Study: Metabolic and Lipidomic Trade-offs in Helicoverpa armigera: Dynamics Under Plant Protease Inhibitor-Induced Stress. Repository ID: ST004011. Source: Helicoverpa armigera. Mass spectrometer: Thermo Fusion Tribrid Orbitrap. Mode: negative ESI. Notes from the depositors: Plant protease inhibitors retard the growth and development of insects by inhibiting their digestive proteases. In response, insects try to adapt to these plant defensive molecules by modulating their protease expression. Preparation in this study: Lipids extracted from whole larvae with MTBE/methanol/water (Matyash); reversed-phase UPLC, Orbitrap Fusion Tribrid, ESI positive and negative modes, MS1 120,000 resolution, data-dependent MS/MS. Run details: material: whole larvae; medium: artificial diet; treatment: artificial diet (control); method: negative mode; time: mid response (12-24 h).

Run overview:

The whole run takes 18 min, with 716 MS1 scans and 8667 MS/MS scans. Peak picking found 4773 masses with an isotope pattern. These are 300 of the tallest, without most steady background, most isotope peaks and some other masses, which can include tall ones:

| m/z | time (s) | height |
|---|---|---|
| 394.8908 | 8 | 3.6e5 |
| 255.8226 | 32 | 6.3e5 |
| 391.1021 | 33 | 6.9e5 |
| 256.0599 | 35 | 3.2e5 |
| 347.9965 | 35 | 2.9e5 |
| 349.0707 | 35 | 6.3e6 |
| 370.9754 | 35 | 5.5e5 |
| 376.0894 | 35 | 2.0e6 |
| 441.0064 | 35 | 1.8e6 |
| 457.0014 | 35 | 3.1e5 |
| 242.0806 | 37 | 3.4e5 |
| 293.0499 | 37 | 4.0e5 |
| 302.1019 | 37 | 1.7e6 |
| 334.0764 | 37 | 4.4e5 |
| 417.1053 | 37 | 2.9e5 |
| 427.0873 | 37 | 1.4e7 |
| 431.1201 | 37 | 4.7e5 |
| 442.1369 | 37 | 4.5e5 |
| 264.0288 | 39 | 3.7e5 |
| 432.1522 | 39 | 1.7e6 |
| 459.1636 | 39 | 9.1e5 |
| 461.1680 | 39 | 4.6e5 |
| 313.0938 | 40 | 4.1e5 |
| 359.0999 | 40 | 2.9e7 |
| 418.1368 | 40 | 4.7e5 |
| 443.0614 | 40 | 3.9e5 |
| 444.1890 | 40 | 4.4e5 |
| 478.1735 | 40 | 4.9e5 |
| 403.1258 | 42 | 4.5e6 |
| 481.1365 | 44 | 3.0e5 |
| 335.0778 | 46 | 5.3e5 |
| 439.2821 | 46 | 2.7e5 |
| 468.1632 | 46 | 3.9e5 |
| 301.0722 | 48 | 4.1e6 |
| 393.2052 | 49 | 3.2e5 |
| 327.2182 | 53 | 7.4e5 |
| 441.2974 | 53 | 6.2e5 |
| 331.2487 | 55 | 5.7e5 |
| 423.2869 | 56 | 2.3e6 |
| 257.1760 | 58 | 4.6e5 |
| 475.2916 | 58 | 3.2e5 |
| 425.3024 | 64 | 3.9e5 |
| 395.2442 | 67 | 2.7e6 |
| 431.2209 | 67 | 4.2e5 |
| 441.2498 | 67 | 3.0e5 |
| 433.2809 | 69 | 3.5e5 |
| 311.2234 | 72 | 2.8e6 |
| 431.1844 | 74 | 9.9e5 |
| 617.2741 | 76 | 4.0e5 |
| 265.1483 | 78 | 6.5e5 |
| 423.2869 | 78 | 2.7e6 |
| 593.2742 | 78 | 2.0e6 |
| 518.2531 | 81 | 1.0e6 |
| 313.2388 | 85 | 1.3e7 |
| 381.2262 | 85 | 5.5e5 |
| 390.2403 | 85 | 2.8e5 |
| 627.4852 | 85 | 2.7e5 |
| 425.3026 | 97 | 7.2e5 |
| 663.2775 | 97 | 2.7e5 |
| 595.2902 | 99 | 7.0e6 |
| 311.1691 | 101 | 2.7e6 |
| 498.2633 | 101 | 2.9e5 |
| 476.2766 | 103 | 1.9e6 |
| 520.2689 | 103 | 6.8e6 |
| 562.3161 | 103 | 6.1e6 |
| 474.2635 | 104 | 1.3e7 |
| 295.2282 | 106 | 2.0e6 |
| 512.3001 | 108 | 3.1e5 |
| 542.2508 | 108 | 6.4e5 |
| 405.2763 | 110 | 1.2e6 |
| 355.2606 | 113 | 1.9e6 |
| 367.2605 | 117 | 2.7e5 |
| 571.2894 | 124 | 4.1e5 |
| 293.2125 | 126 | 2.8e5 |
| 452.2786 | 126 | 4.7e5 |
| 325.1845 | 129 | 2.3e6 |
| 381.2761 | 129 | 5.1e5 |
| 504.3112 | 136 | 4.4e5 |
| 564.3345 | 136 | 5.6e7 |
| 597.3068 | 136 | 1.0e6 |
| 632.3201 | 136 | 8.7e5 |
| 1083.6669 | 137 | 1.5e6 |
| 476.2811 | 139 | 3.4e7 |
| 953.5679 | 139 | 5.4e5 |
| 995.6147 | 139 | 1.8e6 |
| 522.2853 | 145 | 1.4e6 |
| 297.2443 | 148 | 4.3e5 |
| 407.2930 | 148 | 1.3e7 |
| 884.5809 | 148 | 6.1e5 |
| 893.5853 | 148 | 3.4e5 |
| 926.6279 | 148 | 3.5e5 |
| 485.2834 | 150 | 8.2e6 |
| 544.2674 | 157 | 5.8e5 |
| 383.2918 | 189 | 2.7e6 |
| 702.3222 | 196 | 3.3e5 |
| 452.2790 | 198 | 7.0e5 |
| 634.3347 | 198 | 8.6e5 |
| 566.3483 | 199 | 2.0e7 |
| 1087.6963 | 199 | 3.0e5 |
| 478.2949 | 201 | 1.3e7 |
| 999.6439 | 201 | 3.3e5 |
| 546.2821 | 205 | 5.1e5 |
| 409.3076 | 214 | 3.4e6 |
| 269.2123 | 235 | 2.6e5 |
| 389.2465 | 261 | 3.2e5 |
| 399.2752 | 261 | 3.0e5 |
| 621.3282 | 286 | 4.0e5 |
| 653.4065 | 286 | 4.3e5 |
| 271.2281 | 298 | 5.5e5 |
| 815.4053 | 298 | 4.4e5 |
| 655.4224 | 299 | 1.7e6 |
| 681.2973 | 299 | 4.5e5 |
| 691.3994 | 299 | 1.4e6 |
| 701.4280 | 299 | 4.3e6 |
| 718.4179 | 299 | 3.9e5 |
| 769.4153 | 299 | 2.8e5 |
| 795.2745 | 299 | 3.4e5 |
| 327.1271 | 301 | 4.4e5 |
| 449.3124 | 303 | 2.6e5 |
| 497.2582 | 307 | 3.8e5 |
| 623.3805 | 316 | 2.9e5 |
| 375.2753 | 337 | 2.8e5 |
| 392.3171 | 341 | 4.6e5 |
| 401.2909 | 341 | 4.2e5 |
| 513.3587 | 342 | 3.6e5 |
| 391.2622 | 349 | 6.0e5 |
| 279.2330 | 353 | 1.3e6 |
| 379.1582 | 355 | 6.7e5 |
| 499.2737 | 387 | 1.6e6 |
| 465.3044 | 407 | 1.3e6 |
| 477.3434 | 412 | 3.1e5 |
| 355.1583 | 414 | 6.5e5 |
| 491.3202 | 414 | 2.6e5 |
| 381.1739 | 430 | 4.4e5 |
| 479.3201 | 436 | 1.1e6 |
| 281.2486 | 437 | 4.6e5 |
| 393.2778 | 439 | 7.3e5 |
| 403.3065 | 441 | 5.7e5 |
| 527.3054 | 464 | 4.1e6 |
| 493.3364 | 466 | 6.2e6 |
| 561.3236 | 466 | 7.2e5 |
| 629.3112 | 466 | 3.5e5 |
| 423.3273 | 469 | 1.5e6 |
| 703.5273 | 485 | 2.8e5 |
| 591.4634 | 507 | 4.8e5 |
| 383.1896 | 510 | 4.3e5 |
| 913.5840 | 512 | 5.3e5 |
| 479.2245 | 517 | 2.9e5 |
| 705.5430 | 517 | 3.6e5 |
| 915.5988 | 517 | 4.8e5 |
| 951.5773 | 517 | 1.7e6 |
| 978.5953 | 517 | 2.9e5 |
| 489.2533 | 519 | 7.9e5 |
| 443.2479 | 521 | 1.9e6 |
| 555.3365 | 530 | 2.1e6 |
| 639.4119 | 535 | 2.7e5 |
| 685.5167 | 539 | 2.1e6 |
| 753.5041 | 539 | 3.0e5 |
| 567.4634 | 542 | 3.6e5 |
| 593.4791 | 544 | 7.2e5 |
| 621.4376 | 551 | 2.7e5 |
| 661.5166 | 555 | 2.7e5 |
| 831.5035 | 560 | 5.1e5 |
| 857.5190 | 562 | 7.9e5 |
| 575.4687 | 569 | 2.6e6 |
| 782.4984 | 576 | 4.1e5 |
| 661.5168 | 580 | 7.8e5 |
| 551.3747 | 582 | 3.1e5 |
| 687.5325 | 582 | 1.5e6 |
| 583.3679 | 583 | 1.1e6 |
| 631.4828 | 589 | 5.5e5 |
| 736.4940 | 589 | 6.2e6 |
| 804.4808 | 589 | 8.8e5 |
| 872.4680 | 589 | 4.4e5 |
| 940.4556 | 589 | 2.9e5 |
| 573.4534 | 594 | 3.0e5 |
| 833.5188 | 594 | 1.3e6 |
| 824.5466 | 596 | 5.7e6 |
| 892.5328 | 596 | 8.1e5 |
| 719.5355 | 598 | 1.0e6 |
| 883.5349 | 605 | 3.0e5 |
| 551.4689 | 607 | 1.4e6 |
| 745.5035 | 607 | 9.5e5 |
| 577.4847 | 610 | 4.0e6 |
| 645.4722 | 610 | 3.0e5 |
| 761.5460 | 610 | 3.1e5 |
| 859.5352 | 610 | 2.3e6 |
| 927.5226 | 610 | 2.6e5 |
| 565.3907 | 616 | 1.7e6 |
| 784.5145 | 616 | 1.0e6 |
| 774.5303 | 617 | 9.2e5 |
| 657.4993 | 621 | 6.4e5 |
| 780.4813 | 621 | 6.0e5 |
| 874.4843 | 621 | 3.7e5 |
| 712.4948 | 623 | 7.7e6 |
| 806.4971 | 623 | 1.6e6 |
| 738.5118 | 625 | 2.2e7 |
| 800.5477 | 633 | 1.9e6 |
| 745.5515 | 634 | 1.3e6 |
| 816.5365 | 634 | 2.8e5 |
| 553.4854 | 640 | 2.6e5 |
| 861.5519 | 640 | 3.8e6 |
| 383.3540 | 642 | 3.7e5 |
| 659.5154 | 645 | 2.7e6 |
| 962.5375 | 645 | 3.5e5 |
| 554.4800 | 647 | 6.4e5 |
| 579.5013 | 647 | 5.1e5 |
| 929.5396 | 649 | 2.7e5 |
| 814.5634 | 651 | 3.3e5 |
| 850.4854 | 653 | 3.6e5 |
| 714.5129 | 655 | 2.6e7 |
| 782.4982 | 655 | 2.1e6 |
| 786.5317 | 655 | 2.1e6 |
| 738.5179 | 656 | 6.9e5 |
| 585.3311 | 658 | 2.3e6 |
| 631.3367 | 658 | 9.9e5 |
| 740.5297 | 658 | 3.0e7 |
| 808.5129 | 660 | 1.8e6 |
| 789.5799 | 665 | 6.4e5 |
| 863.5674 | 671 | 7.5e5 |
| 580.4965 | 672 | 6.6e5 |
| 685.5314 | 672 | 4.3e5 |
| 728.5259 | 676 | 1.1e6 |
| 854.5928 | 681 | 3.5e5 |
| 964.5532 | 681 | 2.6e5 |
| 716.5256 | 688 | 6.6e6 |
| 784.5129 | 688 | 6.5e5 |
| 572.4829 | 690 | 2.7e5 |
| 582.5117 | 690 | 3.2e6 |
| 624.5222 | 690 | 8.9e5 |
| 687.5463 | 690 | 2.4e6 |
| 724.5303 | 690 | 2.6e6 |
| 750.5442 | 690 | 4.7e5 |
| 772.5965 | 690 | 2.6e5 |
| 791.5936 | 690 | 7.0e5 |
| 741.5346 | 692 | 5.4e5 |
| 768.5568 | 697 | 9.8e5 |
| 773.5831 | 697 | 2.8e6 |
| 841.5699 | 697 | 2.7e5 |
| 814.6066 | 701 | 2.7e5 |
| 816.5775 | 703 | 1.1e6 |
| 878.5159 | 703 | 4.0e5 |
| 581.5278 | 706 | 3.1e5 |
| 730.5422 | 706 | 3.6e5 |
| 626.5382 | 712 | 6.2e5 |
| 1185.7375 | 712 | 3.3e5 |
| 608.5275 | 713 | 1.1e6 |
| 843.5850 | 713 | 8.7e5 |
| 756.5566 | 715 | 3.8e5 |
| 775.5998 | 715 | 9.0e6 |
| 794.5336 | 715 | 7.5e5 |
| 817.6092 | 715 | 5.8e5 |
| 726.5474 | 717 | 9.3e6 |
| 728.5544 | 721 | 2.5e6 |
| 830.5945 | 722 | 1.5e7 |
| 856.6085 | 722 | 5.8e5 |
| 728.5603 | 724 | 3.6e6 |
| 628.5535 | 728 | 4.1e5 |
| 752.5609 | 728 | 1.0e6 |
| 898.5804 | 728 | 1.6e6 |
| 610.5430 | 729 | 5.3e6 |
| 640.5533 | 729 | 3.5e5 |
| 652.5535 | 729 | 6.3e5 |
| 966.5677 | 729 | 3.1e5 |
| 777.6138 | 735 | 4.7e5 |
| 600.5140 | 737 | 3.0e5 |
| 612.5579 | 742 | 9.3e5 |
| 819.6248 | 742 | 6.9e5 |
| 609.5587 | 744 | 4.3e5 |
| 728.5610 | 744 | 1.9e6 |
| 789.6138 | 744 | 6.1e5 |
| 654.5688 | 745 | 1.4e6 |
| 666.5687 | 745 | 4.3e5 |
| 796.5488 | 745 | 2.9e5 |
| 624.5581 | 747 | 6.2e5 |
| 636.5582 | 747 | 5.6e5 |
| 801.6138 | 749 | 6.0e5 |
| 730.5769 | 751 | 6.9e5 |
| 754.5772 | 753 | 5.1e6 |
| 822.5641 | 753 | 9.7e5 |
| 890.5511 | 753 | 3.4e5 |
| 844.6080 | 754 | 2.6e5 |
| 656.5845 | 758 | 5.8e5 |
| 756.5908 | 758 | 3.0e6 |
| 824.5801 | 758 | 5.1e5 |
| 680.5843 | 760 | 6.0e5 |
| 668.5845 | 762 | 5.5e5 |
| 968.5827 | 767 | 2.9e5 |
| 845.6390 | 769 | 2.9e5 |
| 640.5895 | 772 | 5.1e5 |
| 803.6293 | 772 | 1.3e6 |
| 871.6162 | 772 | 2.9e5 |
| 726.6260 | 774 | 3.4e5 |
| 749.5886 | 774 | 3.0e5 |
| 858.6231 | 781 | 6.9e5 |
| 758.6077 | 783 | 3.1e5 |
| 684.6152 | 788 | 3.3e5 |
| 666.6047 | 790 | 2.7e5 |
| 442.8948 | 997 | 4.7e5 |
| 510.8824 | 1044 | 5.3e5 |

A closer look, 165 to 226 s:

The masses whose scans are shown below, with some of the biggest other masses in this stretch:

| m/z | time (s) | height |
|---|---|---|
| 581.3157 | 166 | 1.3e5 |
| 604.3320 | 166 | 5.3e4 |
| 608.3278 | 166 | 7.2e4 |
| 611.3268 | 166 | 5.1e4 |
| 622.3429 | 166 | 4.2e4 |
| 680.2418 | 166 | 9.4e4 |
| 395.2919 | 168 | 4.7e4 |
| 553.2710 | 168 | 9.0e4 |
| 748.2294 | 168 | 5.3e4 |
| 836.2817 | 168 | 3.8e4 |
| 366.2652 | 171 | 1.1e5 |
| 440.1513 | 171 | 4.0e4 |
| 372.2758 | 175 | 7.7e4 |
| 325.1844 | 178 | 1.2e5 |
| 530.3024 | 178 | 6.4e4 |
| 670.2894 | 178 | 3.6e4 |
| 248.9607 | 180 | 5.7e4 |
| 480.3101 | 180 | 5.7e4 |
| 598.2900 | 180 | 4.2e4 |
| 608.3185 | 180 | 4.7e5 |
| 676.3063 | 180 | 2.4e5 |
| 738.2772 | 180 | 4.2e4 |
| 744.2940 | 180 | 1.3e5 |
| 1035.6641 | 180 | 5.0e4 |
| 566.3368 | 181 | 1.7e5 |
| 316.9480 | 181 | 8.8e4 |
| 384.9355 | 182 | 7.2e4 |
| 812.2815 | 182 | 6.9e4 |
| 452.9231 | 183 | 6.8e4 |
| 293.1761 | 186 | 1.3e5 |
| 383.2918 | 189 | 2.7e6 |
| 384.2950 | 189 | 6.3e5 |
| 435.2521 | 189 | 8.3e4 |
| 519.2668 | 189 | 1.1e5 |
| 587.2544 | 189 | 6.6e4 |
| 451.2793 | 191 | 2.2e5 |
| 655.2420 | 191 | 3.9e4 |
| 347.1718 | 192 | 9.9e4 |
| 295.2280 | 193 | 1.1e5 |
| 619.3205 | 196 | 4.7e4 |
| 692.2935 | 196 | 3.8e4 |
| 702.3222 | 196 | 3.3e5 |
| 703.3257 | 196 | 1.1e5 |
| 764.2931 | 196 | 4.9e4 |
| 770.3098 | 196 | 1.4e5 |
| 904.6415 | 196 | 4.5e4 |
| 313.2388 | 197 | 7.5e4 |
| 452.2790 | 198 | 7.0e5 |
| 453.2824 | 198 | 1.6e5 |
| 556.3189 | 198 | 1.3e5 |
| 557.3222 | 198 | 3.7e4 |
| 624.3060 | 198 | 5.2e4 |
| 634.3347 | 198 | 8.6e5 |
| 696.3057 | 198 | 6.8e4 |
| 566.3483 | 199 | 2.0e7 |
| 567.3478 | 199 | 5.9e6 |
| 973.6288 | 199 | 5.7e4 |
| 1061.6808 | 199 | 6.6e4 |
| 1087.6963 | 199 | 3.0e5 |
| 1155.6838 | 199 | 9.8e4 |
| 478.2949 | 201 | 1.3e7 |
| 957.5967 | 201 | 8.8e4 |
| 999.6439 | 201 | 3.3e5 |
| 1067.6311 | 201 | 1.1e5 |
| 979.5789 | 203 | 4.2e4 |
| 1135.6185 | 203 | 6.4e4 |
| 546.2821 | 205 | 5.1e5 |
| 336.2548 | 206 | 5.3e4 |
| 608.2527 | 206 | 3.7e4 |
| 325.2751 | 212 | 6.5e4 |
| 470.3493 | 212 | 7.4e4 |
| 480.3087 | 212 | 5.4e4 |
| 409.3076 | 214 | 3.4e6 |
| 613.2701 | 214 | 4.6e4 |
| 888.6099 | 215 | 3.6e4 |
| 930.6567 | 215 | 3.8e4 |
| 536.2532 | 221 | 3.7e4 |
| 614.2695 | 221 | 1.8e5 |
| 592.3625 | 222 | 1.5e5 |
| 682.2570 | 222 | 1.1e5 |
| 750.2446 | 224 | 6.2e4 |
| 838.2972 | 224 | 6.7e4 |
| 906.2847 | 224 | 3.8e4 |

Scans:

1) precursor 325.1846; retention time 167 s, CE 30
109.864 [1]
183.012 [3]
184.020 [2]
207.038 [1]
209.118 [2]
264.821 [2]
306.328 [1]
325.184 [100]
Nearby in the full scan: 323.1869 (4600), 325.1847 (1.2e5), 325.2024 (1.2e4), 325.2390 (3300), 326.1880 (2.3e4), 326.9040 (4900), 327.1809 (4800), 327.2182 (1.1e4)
Tentatively Dodecylbenzenesulfonic acid, CCCCCCCCCCCCc1ccc(S(=O)(=O)O)cc1 or a related isomer (C18H30O3S, [M-H]-). (p = 0.61).
Peak formulas, by exact mass: 183.012 C8H7O3S-; 184.020 C8H8O3S-•; 209.118 C12H17O3-; 325.184 precursor

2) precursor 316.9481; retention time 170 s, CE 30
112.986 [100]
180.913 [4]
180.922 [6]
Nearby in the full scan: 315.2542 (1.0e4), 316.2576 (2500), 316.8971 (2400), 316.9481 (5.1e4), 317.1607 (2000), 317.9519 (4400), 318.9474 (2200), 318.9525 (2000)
Reads as inorganic or metal-containing ion. (p = 0.80)

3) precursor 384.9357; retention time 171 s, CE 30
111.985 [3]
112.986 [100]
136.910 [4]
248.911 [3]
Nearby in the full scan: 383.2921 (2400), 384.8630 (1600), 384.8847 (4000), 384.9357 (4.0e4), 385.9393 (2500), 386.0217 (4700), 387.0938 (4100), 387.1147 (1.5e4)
Reads as salt cluster ion (C6O6F9Na2-). (p = 0.94)

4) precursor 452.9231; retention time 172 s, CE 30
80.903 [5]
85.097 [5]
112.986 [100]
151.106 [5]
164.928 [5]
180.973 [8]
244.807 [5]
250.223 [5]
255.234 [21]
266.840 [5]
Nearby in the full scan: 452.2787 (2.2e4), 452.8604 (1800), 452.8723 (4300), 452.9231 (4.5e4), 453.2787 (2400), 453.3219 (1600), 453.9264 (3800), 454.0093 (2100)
Reads as inorganic or metal-containing ion. (p = 0.80)

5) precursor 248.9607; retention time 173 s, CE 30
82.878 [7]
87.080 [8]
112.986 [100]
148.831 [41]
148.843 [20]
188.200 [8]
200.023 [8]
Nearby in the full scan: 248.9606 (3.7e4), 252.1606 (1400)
Reads as inorganic or metal-containing ion. (p = 0.80)

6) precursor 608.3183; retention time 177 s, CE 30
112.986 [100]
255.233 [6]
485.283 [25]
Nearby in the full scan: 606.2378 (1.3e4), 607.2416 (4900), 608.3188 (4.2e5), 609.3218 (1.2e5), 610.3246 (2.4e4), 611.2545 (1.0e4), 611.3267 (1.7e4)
Ion formula C26H52NNaO11P-; adduct and structure open. This ion alone may not settle the call. (p = 0.97).
Peak formulas, by exact mass: 112.986 C2H2NaO4-; 255.233 C16H31O2-

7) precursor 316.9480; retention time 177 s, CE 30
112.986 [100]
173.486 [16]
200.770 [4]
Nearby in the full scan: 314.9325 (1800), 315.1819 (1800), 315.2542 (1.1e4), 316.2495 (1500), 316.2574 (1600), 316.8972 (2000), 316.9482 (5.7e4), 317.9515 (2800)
Reads as inorganic or metal-containing ion. A better scan would help confirm this. (p = 0.78)

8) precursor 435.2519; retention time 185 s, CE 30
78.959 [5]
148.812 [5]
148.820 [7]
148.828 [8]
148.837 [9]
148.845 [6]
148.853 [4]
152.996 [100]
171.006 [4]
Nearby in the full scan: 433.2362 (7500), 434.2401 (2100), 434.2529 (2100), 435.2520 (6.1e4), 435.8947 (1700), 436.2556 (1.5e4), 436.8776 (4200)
Ion formula C21H40O7P-; adduct and structure open. (p = 1.00). Class: Glycerophospholipids. Possibly formed in the source.
Peak formulas, by exact mass: 78.959 O3P-; 152.996 C3H6O5P-

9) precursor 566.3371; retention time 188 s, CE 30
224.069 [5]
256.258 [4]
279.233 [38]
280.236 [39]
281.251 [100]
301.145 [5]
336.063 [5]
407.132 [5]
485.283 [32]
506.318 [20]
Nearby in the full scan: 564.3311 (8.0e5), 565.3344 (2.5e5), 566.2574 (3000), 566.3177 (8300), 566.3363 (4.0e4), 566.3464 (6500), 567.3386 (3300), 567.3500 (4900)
Ion formula probably C27H51NO9P-. The selected precursor is its M+2 isotope peak.

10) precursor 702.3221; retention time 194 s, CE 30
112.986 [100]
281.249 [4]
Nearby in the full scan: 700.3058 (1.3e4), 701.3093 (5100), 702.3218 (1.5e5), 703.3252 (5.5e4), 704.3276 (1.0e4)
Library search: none. No confident formula.

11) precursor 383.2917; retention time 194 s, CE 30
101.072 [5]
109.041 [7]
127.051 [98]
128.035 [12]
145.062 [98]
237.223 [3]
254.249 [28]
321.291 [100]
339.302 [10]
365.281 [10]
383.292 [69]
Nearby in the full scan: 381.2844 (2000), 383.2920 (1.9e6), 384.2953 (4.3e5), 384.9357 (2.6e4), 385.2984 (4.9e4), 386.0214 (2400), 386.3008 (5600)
Ion formula C21H39N2O4-; adduct and structure open. (p = 1.00).
Peak formulas, by exact mass: 101.072 C4H9N2O-; 109.041 C5H5N2O-; 127.051 C5H7N2O2-; 128.035 C5H6NO3-; 145.062 C5H9N2O3-; 254.249 C16H32NO-; 321.291 C20H37N2O-; 339.302 C20H39N2O2-; 365.281 C21H37N2O3-; 383.292 precursor

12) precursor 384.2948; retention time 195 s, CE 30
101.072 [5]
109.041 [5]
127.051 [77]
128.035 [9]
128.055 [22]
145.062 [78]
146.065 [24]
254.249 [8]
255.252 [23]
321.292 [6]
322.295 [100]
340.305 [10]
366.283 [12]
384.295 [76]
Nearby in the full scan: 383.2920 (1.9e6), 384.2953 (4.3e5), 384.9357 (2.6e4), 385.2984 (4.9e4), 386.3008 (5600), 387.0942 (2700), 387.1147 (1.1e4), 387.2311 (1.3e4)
Ion formula C21H39N2O4-; adduct and structure open. The selected precursor is its M+1 isotope peak.

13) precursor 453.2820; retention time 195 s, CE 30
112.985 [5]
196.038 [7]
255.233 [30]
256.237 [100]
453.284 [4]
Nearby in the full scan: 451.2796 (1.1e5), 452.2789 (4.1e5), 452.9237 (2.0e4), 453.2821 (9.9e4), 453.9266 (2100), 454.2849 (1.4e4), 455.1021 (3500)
Ion formula C21H43NO7P-; adduct and structure open. The selected precursor is its M+1 isotope peak.

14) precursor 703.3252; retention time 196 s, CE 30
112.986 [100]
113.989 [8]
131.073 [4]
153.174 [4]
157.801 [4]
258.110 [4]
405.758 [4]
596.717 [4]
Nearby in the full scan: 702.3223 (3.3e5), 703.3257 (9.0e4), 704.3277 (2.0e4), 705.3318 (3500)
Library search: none. Formula candidates: C40H51N2O5S2- 0.11.

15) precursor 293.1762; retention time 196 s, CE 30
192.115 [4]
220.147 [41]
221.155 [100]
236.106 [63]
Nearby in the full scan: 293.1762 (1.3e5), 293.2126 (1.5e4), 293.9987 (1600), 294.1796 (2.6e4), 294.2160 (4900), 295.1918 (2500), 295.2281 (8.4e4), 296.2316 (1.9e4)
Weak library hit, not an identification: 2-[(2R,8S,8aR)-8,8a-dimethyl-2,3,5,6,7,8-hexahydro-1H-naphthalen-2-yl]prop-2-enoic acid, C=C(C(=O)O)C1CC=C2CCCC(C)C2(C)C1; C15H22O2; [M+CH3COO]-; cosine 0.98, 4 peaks. Formula candidates: C17H25O4- 0.89.

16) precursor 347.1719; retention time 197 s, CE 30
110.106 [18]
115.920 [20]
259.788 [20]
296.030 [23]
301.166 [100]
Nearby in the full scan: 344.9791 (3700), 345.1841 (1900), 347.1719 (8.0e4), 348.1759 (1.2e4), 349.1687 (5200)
Ion formula probably C16H27O8-. (p = 0.83).
Peak formulas, by exact mass: 301.166 C15H25O6-

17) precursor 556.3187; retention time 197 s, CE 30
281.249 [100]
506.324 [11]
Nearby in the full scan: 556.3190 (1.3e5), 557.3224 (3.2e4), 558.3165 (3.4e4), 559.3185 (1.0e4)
Lipid LPC 18:1 (C26H52NO7P, [M+Cl]-); chains and positions are not fixed. (p = 0.94).
Peak formulas, by exact mass: 281.249 C18H33O2-

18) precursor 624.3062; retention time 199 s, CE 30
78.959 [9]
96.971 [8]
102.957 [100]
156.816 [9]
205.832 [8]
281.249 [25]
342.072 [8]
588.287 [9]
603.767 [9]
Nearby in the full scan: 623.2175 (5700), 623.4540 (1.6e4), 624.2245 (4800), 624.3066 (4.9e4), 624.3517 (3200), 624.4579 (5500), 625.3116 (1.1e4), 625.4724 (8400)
Ion formula probably C27H53ClNNaO9P-. This ion alone may not settle the call. (p = 0.77).
Peak formulas, by exact mass: 281.249 C18H33O2-

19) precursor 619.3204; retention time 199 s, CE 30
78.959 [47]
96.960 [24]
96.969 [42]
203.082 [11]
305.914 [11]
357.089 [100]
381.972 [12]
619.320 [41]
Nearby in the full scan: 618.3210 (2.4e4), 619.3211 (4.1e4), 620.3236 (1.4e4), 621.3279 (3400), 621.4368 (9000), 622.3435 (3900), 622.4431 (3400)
Likely CCCCCC=CCC=CCCCCCCCC(=O)SCCNC(=O)CCNC(=O)C(O)C(C)(C)COP(=O)(O)O or a close isomer (C29H53N2O8PS, [M-H]-). (p = 0.74).
Peak formulas, by exact mass: 78.959 O3P-; 96.960 HO4S-; 96.969 H2O4P-; 203.082 C11H11N2O2-; 357.089 C11H22N2O7PS-; 619.320 precursor

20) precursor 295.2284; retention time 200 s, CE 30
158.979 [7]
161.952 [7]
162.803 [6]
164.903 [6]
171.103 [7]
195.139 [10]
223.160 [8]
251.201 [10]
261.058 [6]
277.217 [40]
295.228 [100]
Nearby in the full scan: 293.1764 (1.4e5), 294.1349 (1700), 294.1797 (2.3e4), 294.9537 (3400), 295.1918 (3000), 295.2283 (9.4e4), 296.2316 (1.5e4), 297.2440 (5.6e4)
Ion formula C18H31O3-; adduct and structure open. A better scan would help confirm this. (p = 0.97).
Peak formulas, by exact mass: 171.103 C9H15O3-; 195.139 C12H19O2-; 251.201 C16H27O2-; 277.217 C18H29O2-; 295.228 precursor

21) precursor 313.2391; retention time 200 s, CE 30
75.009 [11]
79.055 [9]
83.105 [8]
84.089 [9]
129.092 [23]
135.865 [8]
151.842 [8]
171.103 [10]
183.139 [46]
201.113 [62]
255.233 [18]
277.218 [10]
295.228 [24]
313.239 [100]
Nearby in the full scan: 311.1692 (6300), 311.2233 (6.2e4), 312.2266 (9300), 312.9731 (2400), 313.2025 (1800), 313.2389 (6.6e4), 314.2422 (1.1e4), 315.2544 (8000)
Likely the lipid FA 18:1;O2 (C18H34O4, [M-H]-). (p = 0.76).
Peak formulas, by exact mass: 75.009 C2H3O3-; 79.055 C6H7-; 129.092 C7H13O2-; 171.103 C9H15O3-; 183.139 C11H19O2-; 201.113 C10H17O4-; 255.233 C16H31O2-; 277.218 C18H29O2-; 295.228 C18H31O3-; 313.239 precursor

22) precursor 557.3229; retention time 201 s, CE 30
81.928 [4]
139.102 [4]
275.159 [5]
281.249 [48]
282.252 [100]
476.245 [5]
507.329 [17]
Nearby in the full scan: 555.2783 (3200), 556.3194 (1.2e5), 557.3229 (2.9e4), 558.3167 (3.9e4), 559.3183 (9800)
Ion formula probably C26H52ClNO7P-. The selected precursor is its M+1 isotope peak.

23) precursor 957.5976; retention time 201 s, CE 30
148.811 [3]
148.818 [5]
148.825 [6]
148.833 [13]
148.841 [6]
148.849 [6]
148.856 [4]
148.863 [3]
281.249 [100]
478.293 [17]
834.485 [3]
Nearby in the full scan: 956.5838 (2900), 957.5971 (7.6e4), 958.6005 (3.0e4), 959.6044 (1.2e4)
Tentatively the lipid LPE 18:1 (C23H46NO7P, [2M-H]-). This ion alone may not settle the call. (p = 0.52).
Peak formulas, by exact mass: 281.249 C18H33O2-

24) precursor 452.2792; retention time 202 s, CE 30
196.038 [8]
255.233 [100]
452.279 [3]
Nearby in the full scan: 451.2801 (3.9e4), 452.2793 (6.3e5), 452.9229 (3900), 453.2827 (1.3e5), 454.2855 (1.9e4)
Likely the lipid LPE 16:0 (C21H44NO7P, [M-H]-). (p = 0.78).
Peak formulas, by exact mass: 196.038 C5H11NO5P-; 255.233 C16H31O2-; 452.279 precursor

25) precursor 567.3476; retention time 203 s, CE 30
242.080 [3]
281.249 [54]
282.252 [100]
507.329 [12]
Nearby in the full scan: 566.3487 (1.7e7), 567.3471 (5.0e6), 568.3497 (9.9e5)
Ion formula probably C27H53NO9P-. The selected precursor is its M+1 isotope peak.

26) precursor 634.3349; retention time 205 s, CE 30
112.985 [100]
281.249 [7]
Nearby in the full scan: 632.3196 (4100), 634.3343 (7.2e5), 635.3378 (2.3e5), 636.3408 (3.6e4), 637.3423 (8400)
Comes out with scan 17, and the two masses fit one molecule, C26H52NO7P, as [M+Cl]- there and [M+CF3COO]- here. Without that clue: Ion formula C28H54NNaO11P-; adduct and structure open. This ion alone may not settle the call. (p = 0.96).
Peak formulas, by exact mass: 112.985 C2H2NaO4-; 281.249 C18H33O2-

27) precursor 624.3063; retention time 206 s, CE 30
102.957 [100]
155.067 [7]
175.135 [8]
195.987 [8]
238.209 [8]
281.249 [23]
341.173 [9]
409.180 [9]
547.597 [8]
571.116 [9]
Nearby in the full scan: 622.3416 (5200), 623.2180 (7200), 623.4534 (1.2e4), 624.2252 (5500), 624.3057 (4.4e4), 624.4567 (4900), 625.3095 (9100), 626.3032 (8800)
Ion formula probably C27H53ClNNaO9P-. This ion alone may not settle the call. (p = 0.77).
Peak formulas, by exact mass: 281.249 C18H33O2-

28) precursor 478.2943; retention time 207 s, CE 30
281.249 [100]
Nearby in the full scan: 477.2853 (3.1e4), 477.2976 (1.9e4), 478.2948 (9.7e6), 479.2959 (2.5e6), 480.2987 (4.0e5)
Appears at about the same time as scan 23, and together they fit one molecule, C23H46NO7P, as [2M-H]- there and [M-H]- here. Tentatively the lipid LPE 18:1 (C23H46NO7P, [M-H]-). (p = 0.56).
Peak formulas, by exact mass: 281.249 C18H33O2-

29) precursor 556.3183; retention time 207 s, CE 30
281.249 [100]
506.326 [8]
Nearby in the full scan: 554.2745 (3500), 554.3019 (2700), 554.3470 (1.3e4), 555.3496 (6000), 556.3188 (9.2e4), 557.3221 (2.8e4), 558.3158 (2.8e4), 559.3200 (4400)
Tentatively the lipid LPC 18:1 (C26H52NO7P, [M+Cl]-). A better scan would help confirm this. (p = 0.53).
Peak formulas, by exact mass: 281.249 C18H33O2-

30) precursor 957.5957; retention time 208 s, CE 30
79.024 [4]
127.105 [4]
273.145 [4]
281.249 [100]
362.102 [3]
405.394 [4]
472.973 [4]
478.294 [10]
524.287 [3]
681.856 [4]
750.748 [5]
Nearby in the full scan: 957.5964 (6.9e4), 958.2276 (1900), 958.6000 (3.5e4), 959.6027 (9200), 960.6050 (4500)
Tentatively the lipid LPE 18:1 (C23H46NO7P, [2M-H]-). This ion alone may not settle the call. (p = 0.52).
Peak formulas, by exact mass: 281.249 C18H33O2-

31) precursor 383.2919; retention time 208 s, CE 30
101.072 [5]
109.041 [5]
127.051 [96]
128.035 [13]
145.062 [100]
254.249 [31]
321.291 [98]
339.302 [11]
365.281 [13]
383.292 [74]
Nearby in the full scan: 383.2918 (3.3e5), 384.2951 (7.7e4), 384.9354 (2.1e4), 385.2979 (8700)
Likely Gln-C16:0, CCCCCCCCCCCCCCCC(=O)NC(CCC(N)=O)C(=O)O or a close isomer (C21H40N2O4, [M-H]-). (p = 0.86). Class: Carboxylic acids and derivatives.
Peak formulas, by exact mass: 101.072 C4H9N2O-; 109.041 C5H5N2O-; 127.051 C5H7N2O2-; 128.035 C5H6NO3-; 145.062 C5H9N2O3-; 254.249 C16H32NO-; 321.291 C20H37N2O-; 339.302 C20H39N2O2-; 365.281 C21H37N2O3-; 383.292 precursor

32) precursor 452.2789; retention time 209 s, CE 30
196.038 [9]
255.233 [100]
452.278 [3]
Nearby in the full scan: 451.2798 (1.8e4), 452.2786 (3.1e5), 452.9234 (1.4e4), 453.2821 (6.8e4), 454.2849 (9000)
Likely the lipid LPE 16:0 (C21H44NO7P, [M-H]-). (p = 0.78).
Peak formulas, by exact mass: 196.038 C5H11NO5P-; 255.233 C16H31O2-; 452.278 precursor

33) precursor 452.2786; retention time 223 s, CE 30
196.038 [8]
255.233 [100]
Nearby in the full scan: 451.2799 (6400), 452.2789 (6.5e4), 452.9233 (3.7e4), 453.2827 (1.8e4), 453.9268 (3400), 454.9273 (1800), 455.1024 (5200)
Lipid: LPE 16:0 (C21H44NO7P, [M-H]-).
Peak formulas, by exact mass: 196.038 C5H11NO5P-; 255.233 C16H31O2-

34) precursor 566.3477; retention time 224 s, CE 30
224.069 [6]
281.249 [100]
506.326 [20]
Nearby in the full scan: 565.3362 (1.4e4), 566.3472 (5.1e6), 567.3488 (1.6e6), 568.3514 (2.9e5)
This mass peaks at the same time as that of scan 17, and together they fit one molecule, C26H52NO7P, as [M+Cl]- there and [M+HCOO]- here. The ion is then C27H53NO9P-.
Peak formulas, by exact mass: 224.069 C7H15NO5P-; 281.249 C18H33O2-; 506.326 C25H49NO7P-

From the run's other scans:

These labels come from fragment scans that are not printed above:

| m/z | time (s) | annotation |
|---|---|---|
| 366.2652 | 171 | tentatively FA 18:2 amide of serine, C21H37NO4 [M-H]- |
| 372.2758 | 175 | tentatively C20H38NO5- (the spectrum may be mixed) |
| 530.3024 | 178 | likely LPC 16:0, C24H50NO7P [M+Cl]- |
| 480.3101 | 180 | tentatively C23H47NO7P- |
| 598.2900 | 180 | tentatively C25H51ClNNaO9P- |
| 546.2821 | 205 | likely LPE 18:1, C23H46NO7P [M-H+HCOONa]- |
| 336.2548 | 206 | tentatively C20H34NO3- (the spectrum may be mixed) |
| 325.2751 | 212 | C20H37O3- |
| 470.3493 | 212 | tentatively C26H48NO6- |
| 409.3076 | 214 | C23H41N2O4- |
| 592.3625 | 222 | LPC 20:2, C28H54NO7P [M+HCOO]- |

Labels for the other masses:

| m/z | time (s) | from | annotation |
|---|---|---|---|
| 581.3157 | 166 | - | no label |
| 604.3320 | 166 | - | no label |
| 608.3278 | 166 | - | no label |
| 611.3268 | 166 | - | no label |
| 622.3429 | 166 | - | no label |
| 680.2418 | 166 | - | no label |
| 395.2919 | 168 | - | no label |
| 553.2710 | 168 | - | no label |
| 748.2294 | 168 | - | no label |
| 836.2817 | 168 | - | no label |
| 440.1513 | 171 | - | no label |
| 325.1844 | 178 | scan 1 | tentatively Dodecylbenzenesulfonic acid or an isomer, C18H30O3S [M-H]-, usually a lab contaminant |
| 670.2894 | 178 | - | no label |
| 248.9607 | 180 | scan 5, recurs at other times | probably an inorganic or metal-containing ion (perhaps background, or a peak's tail) |
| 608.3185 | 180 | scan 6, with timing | probably C26H52NNaO11P-, though it may just be [M+CF3COO]- of the molecule that gives 530.3024 (likely LPC 16:0) |
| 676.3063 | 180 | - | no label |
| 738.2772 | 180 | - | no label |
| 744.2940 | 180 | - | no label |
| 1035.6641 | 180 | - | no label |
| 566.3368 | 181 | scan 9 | perhaps an isotope peak of C27H51NO9P- |
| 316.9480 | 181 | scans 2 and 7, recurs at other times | probably an inorganic or metal-containing ion (perhaps background, or a peak's tail) |
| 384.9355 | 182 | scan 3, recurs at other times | probably a salt cluster ion (perhaps background, or a peak's tail) |
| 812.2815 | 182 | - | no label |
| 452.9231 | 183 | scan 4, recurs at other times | probably an inorganic or metal-containing ion (perhaps background, or a peak's tail) |
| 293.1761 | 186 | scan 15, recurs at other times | no label (perhaps background, or a peak's tail) |
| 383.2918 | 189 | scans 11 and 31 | likely Gln-C16:0 or an isomer, C21H40N2O4 [M-H]- |
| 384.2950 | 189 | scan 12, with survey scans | probably an isotope peak of 383.2918 |
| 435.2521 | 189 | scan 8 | C21H40O7P- |
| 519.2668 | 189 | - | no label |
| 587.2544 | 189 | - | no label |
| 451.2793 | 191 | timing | probably [M-H+HCOONa]- of the molecule that gives 383.2918 (likely Gln-C16:0 or an isomer) |
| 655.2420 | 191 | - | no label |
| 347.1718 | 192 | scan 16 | tentatively C16H27O8- |
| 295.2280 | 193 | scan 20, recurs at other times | probably C18H31O3- (perhaps background, or a peak's tail) |
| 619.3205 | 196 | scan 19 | likely CCCCCC=CCC=CCCCCCCCC(=O)SCCNC(=O)CCNC(=O)C(O)C(C)(C)COP(=O)(O)O or an isomer, C29H53N2O8PS [M-H]- |
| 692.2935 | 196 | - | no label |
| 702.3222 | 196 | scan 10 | no label |
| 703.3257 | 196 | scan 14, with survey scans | probably an isotope peak of 702.3222 |
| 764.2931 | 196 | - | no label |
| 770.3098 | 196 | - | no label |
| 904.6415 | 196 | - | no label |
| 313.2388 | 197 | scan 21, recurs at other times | likely FA 18:1;O2, C18H34O4 [M-H]- (perhaps background, or a peak's tail) |
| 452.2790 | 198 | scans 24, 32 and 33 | likely LPE 16:0, C21H44NO7P [M-H]- |
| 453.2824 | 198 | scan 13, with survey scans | probably an isotope peak of 452.2790 |
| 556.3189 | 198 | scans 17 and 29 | LPC 18:1, C26H52NO7P [M+Cl]- |
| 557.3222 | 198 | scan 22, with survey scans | probably an isotope peak of 556.3189 |
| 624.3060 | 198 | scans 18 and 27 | tentatively C27H53ClNNaO9P- |
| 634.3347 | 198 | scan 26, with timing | probably C28H54NNaO11P-, though it may just be [M+CF3COO]- of the molecule that gives 556.3189 (LPC 18:1) |
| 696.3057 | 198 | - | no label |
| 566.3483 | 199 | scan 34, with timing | probably [M+HCOO]- of the molecule that gives 556.3189 (LPC 18:1) |
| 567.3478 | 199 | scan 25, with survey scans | probably an isotope peak of 566.3483 |
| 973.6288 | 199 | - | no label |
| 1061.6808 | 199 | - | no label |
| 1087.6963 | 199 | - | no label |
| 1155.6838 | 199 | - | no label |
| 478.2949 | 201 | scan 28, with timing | probably [M-H]- of the molecule that gives 546.2821 (likely LPE 18:1) |
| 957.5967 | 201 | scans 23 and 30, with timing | probably [2M-H]- of the molecule that gives 546.2821 (likely LPE 18:1) |
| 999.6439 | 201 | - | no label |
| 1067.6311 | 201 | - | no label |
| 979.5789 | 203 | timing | probably [2M+Na-2H]- of the molecule that gives 546.2821 (likely LPE 18:1) |
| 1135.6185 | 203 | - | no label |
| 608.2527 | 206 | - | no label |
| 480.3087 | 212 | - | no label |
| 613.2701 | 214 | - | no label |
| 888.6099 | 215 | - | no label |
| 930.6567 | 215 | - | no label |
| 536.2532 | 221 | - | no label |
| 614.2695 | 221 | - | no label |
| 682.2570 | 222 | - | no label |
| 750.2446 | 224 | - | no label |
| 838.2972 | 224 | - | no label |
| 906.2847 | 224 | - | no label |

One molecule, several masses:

- At 189 s, 2 masses probably come from one molecule, likely Gln-C16:0 or an isomer (C21H40N2O4): 383.2918 [M-H]- and 451.2793 [M-H+HCOONa]-.
- At 198 s, 2 masses probably come from one molecule, LPC 18:1 (C26H52NO7P): 556.3189 [M+Cl]- and 566.3483 [M+HCOO]-.
- At 205 s, 4 masses probably come from one molecule, likely LPE 18:1 (C23H46NO7P): 546.2821 [M-H+HCOONa]-, 478.2949 [M-H]-, 957.5967 [2M-H]- and 979.5789 [2M+Na-2H]-.